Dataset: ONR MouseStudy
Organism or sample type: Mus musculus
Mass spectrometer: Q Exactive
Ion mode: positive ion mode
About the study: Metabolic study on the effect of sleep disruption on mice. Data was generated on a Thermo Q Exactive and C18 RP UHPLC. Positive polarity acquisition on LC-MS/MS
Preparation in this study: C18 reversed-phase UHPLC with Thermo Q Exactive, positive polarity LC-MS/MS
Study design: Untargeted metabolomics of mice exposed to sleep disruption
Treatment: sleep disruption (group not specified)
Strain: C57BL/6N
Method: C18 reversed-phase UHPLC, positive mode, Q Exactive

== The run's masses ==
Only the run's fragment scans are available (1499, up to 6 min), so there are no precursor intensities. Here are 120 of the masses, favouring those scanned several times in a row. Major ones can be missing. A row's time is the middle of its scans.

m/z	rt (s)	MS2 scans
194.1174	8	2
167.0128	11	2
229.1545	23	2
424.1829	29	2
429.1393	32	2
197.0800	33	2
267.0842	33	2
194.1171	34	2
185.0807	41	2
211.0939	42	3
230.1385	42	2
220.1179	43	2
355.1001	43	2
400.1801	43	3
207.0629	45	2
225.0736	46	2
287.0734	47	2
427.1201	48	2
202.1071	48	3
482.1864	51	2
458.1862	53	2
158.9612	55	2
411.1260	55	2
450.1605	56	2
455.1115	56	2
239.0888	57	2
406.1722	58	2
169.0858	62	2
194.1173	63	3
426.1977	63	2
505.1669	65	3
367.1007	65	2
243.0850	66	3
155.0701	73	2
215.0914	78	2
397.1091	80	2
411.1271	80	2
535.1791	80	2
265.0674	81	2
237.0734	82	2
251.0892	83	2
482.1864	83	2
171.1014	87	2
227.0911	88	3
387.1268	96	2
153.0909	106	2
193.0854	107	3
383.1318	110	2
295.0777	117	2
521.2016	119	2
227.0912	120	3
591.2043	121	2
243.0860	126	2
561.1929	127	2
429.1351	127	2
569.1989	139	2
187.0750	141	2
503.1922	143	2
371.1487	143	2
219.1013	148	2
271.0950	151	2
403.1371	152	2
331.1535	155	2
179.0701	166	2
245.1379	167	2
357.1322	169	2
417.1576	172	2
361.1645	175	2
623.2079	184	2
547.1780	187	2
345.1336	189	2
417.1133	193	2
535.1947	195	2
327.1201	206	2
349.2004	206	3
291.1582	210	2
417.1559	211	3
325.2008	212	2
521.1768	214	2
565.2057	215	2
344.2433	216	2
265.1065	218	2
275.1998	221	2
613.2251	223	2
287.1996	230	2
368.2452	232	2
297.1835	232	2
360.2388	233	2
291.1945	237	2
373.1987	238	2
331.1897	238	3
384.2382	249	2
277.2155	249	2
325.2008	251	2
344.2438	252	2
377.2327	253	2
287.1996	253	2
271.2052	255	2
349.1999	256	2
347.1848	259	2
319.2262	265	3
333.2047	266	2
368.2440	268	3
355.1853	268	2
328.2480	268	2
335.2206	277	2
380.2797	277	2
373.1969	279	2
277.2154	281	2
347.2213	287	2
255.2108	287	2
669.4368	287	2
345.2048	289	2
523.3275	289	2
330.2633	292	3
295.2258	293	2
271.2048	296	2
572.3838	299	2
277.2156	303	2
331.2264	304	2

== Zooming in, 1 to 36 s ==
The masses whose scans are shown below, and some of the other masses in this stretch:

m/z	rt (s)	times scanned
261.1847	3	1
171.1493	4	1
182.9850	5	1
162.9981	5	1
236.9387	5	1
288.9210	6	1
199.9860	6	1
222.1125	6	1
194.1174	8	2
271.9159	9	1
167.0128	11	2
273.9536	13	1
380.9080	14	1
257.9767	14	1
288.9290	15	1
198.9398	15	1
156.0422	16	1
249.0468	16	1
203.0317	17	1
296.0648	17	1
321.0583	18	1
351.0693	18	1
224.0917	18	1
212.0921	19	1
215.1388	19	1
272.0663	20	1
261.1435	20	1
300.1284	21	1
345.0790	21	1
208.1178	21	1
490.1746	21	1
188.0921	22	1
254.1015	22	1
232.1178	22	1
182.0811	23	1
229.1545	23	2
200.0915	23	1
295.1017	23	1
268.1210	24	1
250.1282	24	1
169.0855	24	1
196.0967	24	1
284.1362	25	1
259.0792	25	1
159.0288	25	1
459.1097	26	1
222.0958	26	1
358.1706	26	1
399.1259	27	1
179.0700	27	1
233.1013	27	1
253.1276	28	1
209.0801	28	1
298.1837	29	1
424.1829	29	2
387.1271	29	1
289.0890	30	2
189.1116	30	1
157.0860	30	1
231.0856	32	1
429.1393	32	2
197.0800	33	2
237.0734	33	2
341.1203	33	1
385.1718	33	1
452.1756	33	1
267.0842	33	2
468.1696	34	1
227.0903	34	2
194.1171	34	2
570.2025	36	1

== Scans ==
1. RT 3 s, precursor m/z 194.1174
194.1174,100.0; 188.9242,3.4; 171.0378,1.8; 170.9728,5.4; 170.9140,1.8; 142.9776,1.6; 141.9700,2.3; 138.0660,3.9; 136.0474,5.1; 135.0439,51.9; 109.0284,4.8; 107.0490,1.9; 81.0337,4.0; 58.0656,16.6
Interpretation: [M]+ of C11H16NO2; best candidate, uncertain: (4-carboxyphenyl)methyl-trimethylazanium, C[N+](C)(C)Cc1ccc(C(=O)O)cc1. Confidence 0.54.
Annotated peaks:
- 58.0656 = C3H8N+
- 81.0337 = C5H5O+
- 109.0284 = C6H5O2+ (loss of C5H11N)
- 135.0439 = C8H7O2+ (loss of C3H9N)
- 194.1174 = precursor
Chance of each structure for C11H16NO2 [M]+:
- (4-carboxyphenyl)methyl-trimethylazanium, C[N+](C)(C)Cc1ccc(C(=O)O)cc1: 0.54
- (3-carboxyphenyl)methyl-trimethylazanium, C[N+](C)(C)Cc1cccc(C(=O)O)c1: 0.06
- not listed: 0.40

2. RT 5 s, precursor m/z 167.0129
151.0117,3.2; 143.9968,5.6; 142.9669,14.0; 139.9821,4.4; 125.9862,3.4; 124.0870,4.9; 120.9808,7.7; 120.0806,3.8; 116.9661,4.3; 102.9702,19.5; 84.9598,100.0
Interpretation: Probably not a sample metabolite as such: calcium adduct ion, CaC5H7N2O2+. Confidence 0.86.

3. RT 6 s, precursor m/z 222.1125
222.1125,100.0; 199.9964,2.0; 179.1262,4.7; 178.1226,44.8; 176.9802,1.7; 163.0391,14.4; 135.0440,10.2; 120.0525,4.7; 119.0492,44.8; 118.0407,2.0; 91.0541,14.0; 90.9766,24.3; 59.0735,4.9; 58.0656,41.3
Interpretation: Composition C12H16NO3+; not identified further. Confidence 1.00.
Annotated peaks:
- 58.0656 = C3H8N+
- 91.0541 = C7H7+
- 119.0492 = C8H7O+
- 135.0440 = C8H7O2+ (loss of C4H9NO)
- 163.0391 = C9H7O3+ (loss of C3H9N)
- 178.1226 = C11H16NO+ (loss of CO2)
- 222.1125 = precursor
Chance of each structure for C12H16NO3 [M]+:
- C[N+](C)(C)CC(=O)c1ccc(C(=O)O)cc1 (in silico): 0.09
- C[N+](C)(C)C(C(=O)O)C(=O)c1ccccc1 (in silico): 0.07
- not listed: 0.84

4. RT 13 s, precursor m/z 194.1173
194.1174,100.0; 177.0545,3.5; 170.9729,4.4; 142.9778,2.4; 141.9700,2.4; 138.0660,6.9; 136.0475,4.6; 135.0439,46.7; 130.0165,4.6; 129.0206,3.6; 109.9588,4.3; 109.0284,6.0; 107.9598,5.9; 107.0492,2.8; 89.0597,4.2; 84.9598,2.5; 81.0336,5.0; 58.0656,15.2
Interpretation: Composition C11H16NO2+; not identified further. Confidence 1.00.
Annotated peaks:
- 58.0656 = C3H8N+
- 81.0336 = C5H5O+
- 107.0492 = C7H7O+ (loss of C4H9NO)
- 109.0284 = C6H5O2+ (loss of C5H11N)
- 135.0439 = C8H7O2+ (loss of C3H9N)
- 194.1174 = precursor

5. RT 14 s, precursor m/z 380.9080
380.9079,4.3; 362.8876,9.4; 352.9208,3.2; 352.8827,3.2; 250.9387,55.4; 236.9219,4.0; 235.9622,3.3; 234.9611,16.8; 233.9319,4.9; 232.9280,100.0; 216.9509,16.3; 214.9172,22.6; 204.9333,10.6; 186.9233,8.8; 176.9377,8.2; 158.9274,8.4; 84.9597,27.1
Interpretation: Likely inorganic or metal-containing ion. Confidence 0.80.

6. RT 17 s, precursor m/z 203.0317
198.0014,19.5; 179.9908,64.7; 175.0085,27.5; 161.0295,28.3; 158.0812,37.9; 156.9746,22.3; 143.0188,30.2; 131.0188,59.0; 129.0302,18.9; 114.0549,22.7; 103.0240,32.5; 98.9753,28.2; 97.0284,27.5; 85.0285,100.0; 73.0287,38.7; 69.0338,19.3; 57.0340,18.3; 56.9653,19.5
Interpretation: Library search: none. No confident formula. Low-mass fragments fit 114.0549 C5H8NO2+, 97.0284 C5H5O2+, 85.0285 C4H5O2+, 73.0287 C3H5O2+, 69.0338 C4H5O+, 57.0340 C3H5O+.

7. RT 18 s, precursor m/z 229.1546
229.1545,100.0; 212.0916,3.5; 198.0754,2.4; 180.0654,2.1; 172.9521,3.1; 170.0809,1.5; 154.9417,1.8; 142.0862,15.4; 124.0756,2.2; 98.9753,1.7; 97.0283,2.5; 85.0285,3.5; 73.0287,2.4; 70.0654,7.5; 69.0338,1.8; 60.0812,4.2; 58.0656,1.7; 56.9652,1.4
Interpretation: Composition C11H21N2O3+; not identified further. Confidence 0.93.
Annotated peaks:
- 58.0656 = C3H8N+
- 60.0812 = C3H10N+
- 69.0338 = C4H5O+
- 70.0654 = C4H8N+
- 73.0287 = C3H5O2+
- 85.0285 = C4H5O2+
- 97.0283 = C5H5O2+
- 124.0756 = C7H10NO+
- 142.0862 = C7H12NO2+ (loss of C4H9NO)
- 170.0809 = C8H12NO3+ (loss of C3H9N)
- 229.1545 = precursor

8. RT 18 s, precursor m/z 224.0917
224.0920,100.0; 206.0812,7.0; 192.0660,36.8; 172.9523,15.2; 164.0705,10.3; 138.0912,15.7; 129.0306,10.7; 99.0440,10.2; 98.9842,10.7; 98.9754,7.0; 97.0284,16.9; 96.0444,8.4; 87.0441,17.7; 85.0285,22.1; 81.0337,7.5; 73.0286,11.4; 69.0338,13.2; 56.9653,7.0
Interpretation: Composition C11H14NO4+; not identified further. Confidence 0.91.
Annotated peaks:
- 69.0338 = C4H5O+
- 73.0286 = C3H5O2+
- 81.0337 = C5H5O+
- 85.0285 = C4H5O2+
- 87.0441 = C4H7O2+
- 96.0444 = C5H6NO+
- 97.0284 = C5H5O2+
- 99.0440 = C5H7O2+
- 138.0912 = C8H12NO+ (loss of C3H2O3)
- 164.0705 = C9H10NO2+ (loss of C2H4O2)
- 192.0660 = C10H10NO3+ (loss of CH4O)
- 206.0812 = C11H12NO3+ (loss of H2O)
- 224.0920 = precursor

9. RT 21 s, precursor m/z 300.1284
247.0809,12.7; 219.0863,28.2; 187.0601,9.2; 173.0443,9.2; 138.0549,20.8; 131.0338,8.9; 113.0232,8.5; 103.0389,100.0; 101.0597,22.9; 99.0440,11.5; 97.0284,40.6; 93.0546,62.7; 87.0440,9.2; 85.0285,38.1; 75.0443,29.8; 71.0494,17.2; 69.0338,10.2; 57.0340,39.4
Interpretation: Composition C10H22NO9+; not identified further. Confidence 0.97.
Annotated peaks:
- 57.0340 = C3H5O+
- 69.0338 = C4H5O+
- 71.0494 = C4H7O+
- 75.0443 = C3H7O2+
- 85.0285 = C4H5O2+
- 87.0440 = C4H7O2+
- 93.0546 = C3H9O3+
- 97.0284 = C5H5O2+
- 99.0440 = C5H7O2+
- 101.0597 = C5H9O2+
- 103.0389 = C4H7O3+
- 113.0232 = C5H5O3+
- 131.0338 = C5H7O4+
- 173.0443 = C7H9O5+
- 187.0601 = C8H11O5+
- 219.0863 = C9H15O6+
- 247.0809 = C10H15O7+ (loss of 2 H2O + NH3)

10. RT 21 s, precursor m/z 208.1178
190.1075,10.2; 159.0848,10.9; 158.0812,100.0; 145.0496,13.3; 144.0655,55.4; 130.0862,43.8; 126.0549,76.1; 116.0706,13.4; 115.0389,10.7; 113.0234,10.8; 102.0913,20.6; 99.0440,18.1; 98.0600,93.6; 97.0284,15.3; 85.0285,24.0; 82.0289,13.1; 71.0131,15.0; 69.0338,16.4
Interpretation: Composition C8H18NO5+; not identified further. Confidence 1.00. Likely class: Organooxygen compounds.
Annotated peaks:
- 69.0338 = C4H5O+
- 71.0131 = C3H3O2+
- 82.0289 = C4H4NO+
- 85.0285 = C4H5O2+
- 97.0284 = C5H5O2+
- 98.0600 = C5H8NO+
- 99.0440 = C5H7O2+
- 102.0913 = C5H12NO+
- 113.0234 = C5H5O3+
- 115.0389 = C5H7O3+
- 116.0706 = C5H10NO2+ (loss of C3H8O3)
- 126.0549 = C6H8NO2+
- 130.0862 = C6H12NO2+ (loss of C2H6O3)
- 144.0655 = C6H10NO3+
- 145.0496 = C6H9O4+
- 158.0812 = C7H12NO3+
- 190.1075 = C8H16NO4+ (loss of H2O)

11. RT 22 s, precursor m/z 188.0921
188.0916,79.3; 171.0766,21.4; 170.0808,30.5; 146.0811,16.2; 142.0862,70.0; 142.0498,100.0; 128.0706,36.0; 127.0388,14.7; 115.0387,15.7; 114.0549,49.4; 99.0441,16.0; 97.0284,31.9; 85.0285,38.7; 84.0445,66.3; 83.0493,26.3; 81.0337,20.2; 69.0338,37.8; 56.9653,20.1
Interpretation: Ion C8H14NO4+, likely [M+H]+ of C8H13NO4; structure open. Confidence 0.72.
Annotated peaks:
- 69.0338 = C4H5O+
- 81.0337 = C5H5O+
- 83.0493 = C5H7O+
- 84.0445 = C4H6NO+
- 85.0285 = C4H5O2+
- 97.0284 = C5H5O2+ (loss of C3H9NO2)
- 99.0441 = C5H7O2+ (loss of C3H7NO2)
- 114.0549 = C5H8NO2+ (loss of C3H6O2)
- 115.0387 = C5H7O3+ (loss of C3H7NO)
- 127.0388 = C6H7O3+ (loss of C2H7NO)
- 128.0706 = C6H10NO2+ (loss of C2H4O2)
- 142.0498 = C6H8NO3+ (loss of C2H6O)
- 142.0862 = C7H12NO2+ (loss of CH2O2)
- 146.0811 = C6H12NO3+ (loss of C2H2O)
- 170.0808 = C8H12NO3+ (loss of H2O)
- 188.0916 = precursor

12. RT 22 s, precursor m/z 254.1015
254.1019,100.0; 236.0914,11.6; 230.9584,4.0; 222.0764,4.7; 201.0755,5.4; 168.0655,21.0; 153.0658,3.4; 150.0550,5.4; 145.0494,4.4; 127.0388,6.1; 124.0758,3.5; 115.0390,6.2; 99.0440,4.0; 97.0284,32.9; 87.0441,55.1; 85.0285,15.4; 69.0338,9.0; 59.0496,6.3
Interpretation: Composition C12H16NO5+; not identified further. Confidence 0.99.
Annotated peaks:
- 59.0496 = C3H7O+
- 69.0338 = C4H5O+
- 85.0285 = C4H5O2+
- 87.0441 = C4H7O2+
- 97.0284 = C5H5O2+
- 99.0440 = C5H7O2+
- 115.0390 = C5H7O3+
- 124.0758 = C7H10NO+
- 127.0388 = C6H7O3+
- 145.0494 = C6H9O4+
- 150.0550 = C8H8NO2+
- 168.0655 = C8H10NO3+ (loss of C4H6O2)
- 201.0755 = C9H13O5+ (loss of C3H3N)
- 222.0764 = C11H12NO4+ (loss of CH4O)
- 236.0914 = C12H14NO4+ (loss of H2O)
- 254.1019 = precursor

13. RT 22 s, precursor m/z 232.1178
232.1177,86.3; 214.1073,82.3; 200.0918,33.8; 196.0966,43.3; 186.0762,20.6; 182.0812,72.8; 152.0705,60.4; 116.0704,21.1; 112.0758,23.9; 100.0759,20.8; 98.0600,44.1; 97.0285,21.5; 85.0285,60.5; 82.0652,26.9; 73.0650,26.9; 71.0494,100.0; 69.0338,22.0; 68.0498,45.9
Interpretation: Composition C10H18NO5+; not identified further. Confidence 0.98.
Annotated peaks:
- 68.0498 = C4H6N+
- 69.0338 = C4H5O+
- 71.0494 = C4H7O+
- 73.0650 = C4H9O+
- 82.0652 = C5H8N+
- 85.0285 = C4H5O2+
- 97.0285 = C5H5O2+
- 98.0600 = C5H8NO+
- 100.0759 = C5H10NO+
- 112.0758 = C6H10NO+
- 116.0704 = C5H10NO2+
- 152.0705 = C8H10NO2+
- 182.0812 = C9H12NO3+
- 186.0762 = C8H12NO4+ (loss of C2H6O)
- 196.0966 = C10H14NO3+ (loss of 2 H2O)
- 200.0918 = C9H14NO4+ (loss of CH4O)
- 214.1073 = C10H16NO4+ (loss of H2O)
- 232.1177 = precursor

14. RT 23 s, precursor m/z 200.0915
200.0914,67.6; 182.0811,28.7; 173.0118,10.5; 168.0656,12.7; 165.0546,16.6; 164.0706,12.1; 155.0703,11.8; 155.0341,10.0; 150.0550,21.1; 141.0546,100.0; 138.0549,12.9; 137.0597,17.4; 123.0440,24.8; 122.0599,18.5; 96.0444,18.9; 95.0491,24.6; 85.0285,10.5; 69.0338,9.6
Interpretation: Composition C9H14NO4+; not identified further. Confidence 0.91.
Annotated peaks:
- 69.0338 = C4H5O+
- 85.0285 = C4H5O2+
- 95.0491 = C6H7O+
- 96.0444 = C5H6NO+
- 122.0599 = C7H8NO+ (loss of C2H6O3)
- 123.0440 = C7H7O2+ (loss of C2H7NO2)
- 138.0549 = C7H8NO2+ (loss of C2H6O2)
- 141.0546 = C7H9O3+ (loss of C2H5NO)
- 150.0550 = C8H8NO2+
- 155.0341 = C7H7O4+ (loss of C2H7N)
- 155.0703 = C8H11O3+ (loss of CH3NO)
- 164.0706 = C9H10NO2+ (loss of 2 H2O)
- 165.0546 = C9H9O3+ (loss of H2O + NH3)
- 168.0656 = C8H10NO3+ (loss of CH4O)
- 182.0811 = C9H12NO3+ (loss of H2O)
- 200.0914 = precursor

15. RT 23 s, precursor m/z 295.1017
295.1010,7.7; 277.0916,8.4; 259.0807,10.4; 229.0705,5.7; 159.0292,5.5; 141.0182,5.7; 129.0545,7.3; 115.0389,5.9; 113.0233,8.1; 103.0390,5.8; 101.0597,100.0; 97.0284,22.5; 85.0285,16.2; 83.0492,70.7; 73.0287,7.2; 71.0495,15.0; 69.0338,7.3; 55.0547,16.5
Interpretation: Tentative composition C11H19O9+. Confidence 0.88.
Annotated peaks:
- 55.0547 = C4H7+
- 69.0338 = C4H5O+
- 71.0495 = C4H7O+
- 73.0287 = C3H5O2+
- 83.0492 = C5H7O+
- 85.0285 = C4H5O2+
- 97.0284 = C5H5O2+
- 101.0597 = C5H9O2+
- 103.0390 = C4H7O3+
- 113.0233 = C5H5O3+
- 115.0389 = C5H7O3+
- 129.0545 = C6H9O3+
- 141.0182 = C6H5O4+
- 159.0292 = C6H7O5+
- 229.0705 = C10H13O6+
- 259.0807 = C11H15O7+ (loss of 2 H2O)
- 277.0916 = C11H17O8+ (loss of H2O)
- 295.1010 = precursor

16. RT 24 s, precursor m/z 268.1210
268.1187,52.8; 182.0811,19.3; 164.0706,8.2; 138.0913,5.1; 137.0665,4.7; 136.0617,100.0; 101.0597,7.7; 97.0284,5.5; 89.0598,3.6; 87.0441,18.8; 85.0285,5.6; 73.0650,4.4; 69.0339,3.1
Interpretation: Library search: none. No confident formula. Low-mass fragments fit 138.0913 C8H12NO+, 136.0617 C5H6N5+, 101.0597 C5H9O2+, 87.0441 C4H7O2+. Possible markers: 136.0617 (protonated adenine).

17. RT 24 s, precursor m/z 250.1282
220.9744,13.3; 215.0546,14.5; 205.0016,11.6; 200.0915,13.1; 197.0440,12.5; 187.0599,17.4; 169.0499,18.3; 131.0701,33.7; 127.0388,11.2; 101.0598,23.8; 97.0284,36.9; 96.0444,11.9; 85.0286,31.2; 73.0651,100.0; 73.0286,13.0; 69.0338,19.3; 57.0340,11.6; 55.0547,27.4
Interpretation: Composition C10H20NO6+; not identified further. Confidence 0.96.
Annotated peaks:
- 55.0547 = C4H7+
- 57.0340 = C3H5O+
- 69.0338 = C4H5O+
- 73.0286 = C3H5O2+
- 73.0651 = C4H9O+
- 85.0286 = C4H5O2+
- 96.0444 = C5H6NO+
- 97.0284 = C5H5O2+
- 101.0598 = C5H9O2+
- 127.0388 = C6H7O3+
- 131.0701 = C6H11O3+
- 169.0499 = C8H9O4+
- 187.0599 = C8H11O5+
- 200.0915 = C9H14NO4+

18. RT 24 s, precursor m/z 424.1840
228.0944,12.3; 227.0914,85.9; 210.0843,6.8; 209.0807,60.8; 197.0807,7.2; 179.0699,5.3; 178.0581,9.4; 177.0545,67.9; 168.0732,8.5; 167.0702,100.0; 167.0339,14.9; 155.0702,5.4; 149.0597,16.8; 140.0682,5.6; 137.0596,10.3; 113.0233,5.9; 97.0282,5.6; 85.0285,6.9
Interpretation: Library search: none. No confident formula. Low-mass fragments fit 155.0702 C8H11O3+, 113.0233 C5H5O3+, 85.0285 C4H5O2+.

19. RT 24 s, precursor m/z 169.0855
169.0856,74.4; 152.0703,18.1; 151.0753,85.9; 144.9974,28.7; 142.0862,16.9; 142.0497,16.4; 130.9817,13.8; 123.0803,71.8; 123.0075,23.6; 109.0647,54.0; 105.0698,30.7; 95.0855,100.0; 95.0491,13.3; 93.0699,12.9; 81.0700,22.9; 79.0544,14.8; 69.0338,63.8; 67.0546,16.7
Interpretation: Composition C9H13O3+; not identified further. Confidence 1.00.
Annotated peaks:
- 67.0546 = C5H7+
- 69.0338 = C4H5O+
- 79.0544 = C6H7+ (loss of C3H6O3)
- 81.0700 = C6H9+ (loss of C3H4O3)
- 93.0699 = C7H9+ (loss of C2H4O3)
- 95.0491 = C6H7O+ (loss of C3H6O2)
- 95.0855 = C7H11+ (loss of C2H2O3)
- 105.0698 = C8H9+ (loss of CH2O2 + H2O)
- 109.0647 = C7H9O+ (loss of C2H4O2)
- 123.0803 = C8H11O+ (loss of CH2O2)
- 151.0753 = C9H11O2+ (loss of H2O)
- 169.0856 = precursor

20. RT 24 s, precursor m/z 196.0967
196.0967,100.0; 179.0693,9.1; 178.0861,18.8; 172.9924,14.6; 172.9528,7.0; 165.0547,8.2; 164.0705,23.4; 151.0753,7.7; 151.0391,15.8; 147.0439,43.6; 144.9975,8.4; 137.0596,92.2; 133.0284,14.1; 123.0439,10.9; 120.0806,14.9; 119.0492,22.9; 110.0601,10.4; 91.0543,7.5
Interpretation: Composition C10H14NO3+; not identified further. Confidence 0.99.
Annotated peaks:
- 91.0543 = C7H7+
- 110.0601 = C6H8NO+ (loss of C4H6O2)
- 119.0492 = C8H7O+ (loss of C2H7NO2)
- 120.0806 = C8H10N+ (loss of C2H4O3)
- 123.0439 = C7H7O2+ (loss of C3H7NO)
- 133.0284 = C8H5O2+
- 147.0439 = C9H7O2+
- 151.0391 = C8H7O3+ (loss of C2H7N)
- 151.0753 = C9H11O2+ (loss of CH3NO)
- 164.0705 = C9H10NO2+ (loss of CH4O)
- 165.0547 = C9H9O3+ (loss of CH5N)
- 178.0861 = C10H12NO2+ (loss of H2O)
- 179.0693 = C10H11O3+ (loss of NH3)
- 196.0967 = precursor

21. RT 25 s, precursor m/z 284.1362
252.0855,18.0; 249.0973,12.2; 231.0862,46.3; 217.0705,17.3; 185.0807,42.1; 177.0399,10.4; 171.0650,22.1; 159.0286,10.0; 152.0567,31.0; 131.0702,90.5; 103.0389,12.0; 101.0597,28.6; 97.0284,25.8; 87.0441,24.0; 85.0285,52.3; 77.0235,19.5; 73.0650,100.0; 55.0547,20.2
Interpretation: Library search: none. No confident formula. Low-mass fragments fit 131.0702 C6H11O3+, 103.0389 C4H7O3+, 101.0597 C5H9O2+, 97.0284 C5H5O2+, 87.0441 C4H7O2+, 85.0285 C4H5O2+, 77.0235 C2H5O3+, 73.0650 C4H9O+, 55.0547 C4H7+.

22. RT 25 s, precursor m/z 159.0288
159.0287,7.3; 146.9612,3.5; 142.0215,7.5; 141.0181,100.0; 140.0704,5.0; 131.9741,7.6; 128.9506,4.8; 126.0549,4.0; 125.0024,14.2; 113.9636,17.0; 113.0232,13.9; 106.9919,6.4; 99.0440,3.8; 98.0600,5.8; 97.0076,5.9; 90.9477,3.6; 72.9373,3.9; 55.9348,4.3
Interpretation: Ion C6H7O5+, likely [M+H]+ of C6H6O5; structure open. Confidence 0.97.
Annotated peaks:
- 113.0232 = C5H5O3+ (loss of CH2O2)
- 141.0181 = C6H5O4+ (loss of H2O)
- 159.0287 = precursor
Chance of each structure for C6H6O5 [M+H]+:
- O=c1cc(CO)oc(O)c1O (in silico): 0.12
- not listed: 0.88

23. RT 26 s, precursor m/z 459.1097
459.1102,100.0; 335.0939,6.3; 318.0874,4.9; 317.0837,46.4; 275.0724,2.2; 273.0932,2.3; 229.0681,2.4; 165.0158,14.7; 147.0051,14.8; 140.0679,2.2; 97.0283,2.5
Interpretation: Ion C17H24NaO13+, likely [M+Na]+ of C17H24O13; structure open. Confidence 0.99.
Annotated peaks:
- 97.0283 = C5H5O2+
- 147.0051 = C6H4NaO3+
- 165.0158 = C6H6NaO4+
- 229.0681 = C8H14NaO6+
- 273.0932 = C10H18NaO7+
- 275.0724 = C9H16NaO8+
- 317.0837 = C11H18NaO9+
- 335.0939 = C11H20NaO10+
- 459.1102 = precursor

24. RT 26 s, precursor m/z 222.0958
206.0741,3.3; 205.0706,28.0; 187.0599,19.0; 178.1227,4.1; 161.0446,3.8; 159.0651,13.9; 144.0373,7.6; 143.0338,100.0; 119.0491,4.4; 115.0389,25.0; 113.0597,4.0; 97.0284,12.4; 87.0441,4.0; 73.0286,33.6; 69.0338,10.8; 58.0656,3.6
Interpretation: Ion C8H16NO6+, likely [M+NH4]+ of C8H12O6; structure open. Confidence 1.00.
Annotated peaks:
- 69.0338 = C4H5O+
- 73.0286 = C3H5O2+
- 97.0284 = C5H5O2+
- 113.0597 = C6H9O2+
- 115.0389 = C5H7O3+
- 143.0338 = C6H7O4+
- 159.0651 = C7H11O4+ (loss of CH5NO2)
- 187.0599 = C8H11O5+ (loss of H2O + NH3)
- 205.0706 = C8H13O6+ (loss of NH3)

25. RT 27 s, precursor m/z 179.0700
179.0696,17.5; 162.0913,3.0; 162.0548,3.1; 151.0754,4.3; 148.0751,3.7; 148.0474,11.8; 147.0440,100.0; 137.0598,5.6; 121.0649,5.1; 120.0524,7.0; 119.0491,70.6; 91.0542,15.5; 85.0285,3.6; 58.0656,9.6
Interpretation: Composition C10H11O3+; not identified further. Confidence 1.00.
Annotated peaks:
- 91.0542 = C7H7+ (loss of C3H4O3)
- 119.0491 = C8H7O+ (loss of C2H4O2)
- 147.0440 = C9H7O2+ (loss of CH4O)
- 151.0754 = C9H11O2+ (loss of CO)
- 179.0696 = precursor

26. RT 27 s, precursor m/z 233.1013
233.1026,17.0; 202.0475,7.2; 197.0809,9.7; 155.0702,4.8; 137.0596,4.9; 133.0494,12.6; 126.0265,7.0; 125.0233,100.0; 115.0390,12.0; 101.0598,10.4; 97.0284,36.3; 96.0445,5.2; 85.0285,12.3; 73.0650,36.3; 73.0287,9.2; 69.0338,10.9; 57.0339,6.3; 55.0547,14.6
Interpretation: Tentative composition C10H17O6+. Confidence 0.66.
Annotated peaks:
- 55.0547 = C4H7+
- 57.0339 = C3H5O+
- 69.0338 = C4H5O+
- 73.0287 = C3H5O2+
- 73.0650 = C4H9O+
- 85.0285 = C4H5O2+
- 97.0284 = C5H5O2+
- 101.0598 = C5H9O2+
- 115.0390 = C5H7O3+
- 125.0233 = C6H5O3+
- 133.0494 = C5H9O4+
- 155.0702 = C8H11O3+ (loss of C2H6O3)
- 197.0809 = C10H13O4+ (loss of 2 H2O)
- 233.1026 = precursor

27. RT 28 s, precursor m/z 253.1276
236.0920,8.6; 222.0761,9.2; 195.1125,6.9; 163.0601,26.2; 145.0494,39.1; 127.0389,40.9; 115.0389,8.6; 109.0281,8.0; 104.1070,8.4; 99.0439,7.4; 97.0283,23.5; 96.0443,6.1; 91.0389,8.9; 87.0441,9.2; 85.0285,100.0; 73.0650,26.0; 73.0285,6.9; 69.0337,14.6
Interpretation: Ion C10H21O7+, likely [M+H]+ of C10H20O7; structure open. Confidence 0.95.
Annotated peaks:
- 69.0337 = C4H5O+
- 73.0285 = C3H5O2+
- 73.0650 = C4H9O+
- 85.0285 = C4H5O2+
- 87.0441 = C4H7O2+
- 91.0389 = C3H7O3+
- 97.0283 = C5H5O2+
- 99.0439 = C5H7O2+
- 109.0281 = C6H5O2+
- 115.0389 = C5H7O3+
- 127.0389 = C6H7O3+
- 163.0601 = C6H11O5+ (loss of C4H10O2)

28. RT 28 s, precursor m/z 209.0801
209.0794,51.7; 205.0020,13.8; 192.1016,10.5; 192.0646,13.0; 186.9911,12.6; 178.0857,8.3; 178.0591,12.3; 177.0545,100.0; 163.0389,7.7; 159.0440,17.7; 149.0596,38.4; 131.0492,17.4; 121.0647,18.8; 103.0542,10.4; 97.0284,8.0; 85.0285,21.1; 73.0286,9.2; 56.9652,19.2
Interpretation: Composition C11H13O4+; not identified further. Confidence 1.00.
Annotated peaks:
- 73.0286 = C3H5O2+
- 85.0285 = C4H5O2+
- 97.0284 = C5H5O2+
- 103.0542 = C8H7+
- 131.0492 = C9H7O+ (loss of C2H6O3)
- 149.0596 = C9H9O2+ (loss of C2H4O2)
- 159.0440 = C10H7O2+
- 163.0389 = C9H7O3+ (loss of C2H6O)
- 177.0545 = C10H9O3+ (loss of CH4O)
- 209.0794 = precursor

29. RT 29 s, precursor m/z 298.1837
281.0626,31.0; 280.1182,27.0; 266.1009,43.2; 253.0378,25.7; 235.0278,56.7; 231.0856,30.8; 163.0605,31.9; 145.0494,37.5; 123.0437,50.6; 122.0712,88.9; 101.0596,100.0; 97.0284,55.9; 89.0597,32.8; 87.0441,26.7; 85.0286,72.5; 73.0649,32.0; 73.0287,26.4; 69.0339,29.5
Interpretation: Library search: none. No confident formula. Low-mass fragments fit 97.0284 C5H5O2+, 89.0597 C4H9O2+, 87.0441 C4H7O2+, 85.0286 C4H5O2+, 73.0649 C4H9O+, 73.0287 C3H5O2+, 69.0339 C4H5O+. Possible markers: 89.0597 (polyethylene glycol unit).

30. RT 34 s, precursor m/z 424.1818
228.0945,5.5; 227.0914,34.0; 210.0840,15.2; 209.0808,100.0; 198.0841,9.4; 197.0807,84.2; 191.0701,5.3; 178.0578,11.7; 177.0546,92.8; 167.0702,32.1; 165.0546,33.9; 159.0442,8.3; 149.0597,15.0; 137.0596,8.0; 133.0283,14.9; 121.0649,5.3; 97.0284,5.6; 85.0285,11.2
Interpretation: Ion C17H30NO11+, likely [M+NH4]+ of C17H26O11; structure open. Confidence 0.98.
Annotated peaks:
- 85.0285 = C4H5O2+
- 97.0284 = C5H5O2+
- 133.0283 = C8H5O2+
- 149.0597 = C9H9O2+
- 159.0442 = C10H7O2+
- 165.0546 = C9H9O3+
- 167.0702 = C9H11O3+
- 177.0546 = C10H9O3+
- 191.0701 = C11H11O3+
- 197.0807 = C10H13O4+
- 209.0808 = C11H13O4+
- 227.0914 = C11H15O5+
Chance of each structure for C17H26O11 [M+NH4]+:
- COc1cc(C(O)C(O)CO)cc(OC)c1OC1OC(CO)C(O)C(O)C1O: 0.10
- not listed: 0.90

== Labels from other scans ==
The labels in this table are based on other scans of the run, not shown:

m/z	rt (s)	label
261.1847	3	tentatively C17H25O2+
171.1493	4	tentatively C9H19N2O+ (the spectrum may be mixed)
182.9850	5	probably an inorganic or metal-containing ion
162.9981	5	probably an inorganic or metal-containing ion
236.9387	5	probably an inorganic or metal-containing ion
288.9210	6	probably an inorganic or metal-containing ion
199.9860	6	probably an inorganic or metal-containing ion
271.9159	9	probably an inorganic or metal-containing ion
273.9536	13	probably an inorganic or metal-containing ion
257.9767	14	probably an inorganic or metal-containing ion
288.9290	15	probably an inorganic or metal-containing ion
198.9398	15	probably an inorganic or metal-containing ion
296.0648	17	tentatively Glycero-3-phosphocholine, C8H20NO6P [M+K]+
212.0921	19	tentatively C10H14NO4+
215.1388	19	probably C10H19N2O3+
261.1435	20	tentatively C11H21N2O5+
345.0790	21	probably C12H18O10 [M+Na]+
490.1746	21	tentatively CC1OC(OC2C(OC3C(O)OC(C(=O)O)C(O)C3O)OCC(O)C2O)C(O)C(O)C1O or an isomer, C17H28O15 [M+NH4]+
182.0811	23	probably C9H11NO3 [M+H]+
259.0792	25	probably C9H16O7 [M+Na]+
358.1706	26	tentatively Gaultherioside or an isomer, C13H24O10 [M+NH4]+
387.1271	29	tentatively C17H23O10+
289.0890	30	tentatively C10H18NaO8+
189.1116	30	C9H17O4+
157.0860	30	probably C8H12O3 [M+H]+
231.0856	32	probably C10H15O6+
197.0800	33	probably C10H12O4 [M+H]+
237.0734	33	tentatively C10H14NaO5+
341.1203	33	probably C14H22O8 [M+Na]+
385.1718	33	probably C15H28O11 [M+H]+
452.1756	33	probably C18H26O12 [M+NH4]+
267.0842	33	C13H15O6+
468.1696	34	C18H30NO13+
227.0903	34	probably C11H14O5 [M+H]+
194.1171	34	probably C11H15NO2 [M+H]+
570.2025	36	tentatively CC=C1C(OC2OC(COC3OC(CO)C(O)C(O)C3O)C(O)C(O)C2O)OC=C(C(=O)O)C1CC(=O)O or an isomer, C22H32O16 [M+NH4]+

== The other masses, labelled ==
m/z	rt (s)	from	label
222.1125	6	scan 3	C12H16NO3+
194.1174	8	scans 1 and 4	tentatively (4-carboxyphenyl)methyl-trimethylazanium, C11H16NO2 [M]+, usually a lab contaminant
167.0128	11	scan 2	probably a calcium adduct ion
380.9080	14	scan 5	probably an inorganic or metal-containing ion
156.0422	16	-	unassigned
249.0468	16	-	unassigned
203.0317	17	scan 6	unassigned
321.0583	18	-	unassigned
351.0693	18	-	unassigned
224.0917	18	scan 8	C11H14NO4+
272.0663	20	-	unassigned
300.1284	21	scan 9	C10H22NO9+
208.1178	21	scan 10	C8H18NO5+
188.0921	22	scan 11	probably C8H13NO4 [M+H]+
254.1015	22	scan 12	C12H16NO5+
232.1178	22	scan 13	C10H18NO5+
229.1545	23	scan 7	C11H21N2O3+
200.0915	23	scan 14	C9H14NO4+
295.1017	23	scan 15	tentatively C11H19O9+
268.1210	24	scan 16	unassigned
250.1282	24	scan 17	C10H20NO6+
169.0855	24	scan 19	C9H13O3+
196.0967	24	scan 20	C10H14NO3+
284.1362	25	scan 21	unassigned
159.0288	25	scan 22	probably C6H6O5 [M+H]+
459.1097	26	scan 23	probably C17H24O13 [M+Na]+
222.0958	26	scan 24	probably C8H12O6 [M+NH4]+
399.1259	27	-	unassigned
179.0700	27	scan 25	C10H11O3+
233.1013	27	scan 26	tentatively C10H17O6+
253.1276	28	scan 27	probably C10H20O7 [M+H]+
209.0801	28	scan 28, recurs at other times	C11H13O4+ (perhaps background, or a peak's tail)
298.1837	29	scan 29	unassigned
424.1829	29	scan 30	probably C17H26O11 [M+NH4]+
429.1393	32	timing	probably [M+Na]+ of the molecule that gives 424.1829 (C17H26O11)

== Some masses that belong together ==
- At 29 s, 2 masses probably come from one molecule, C17H26O11: 424.1829 [M+NH4]+ and 429.1393 [M+Na]+.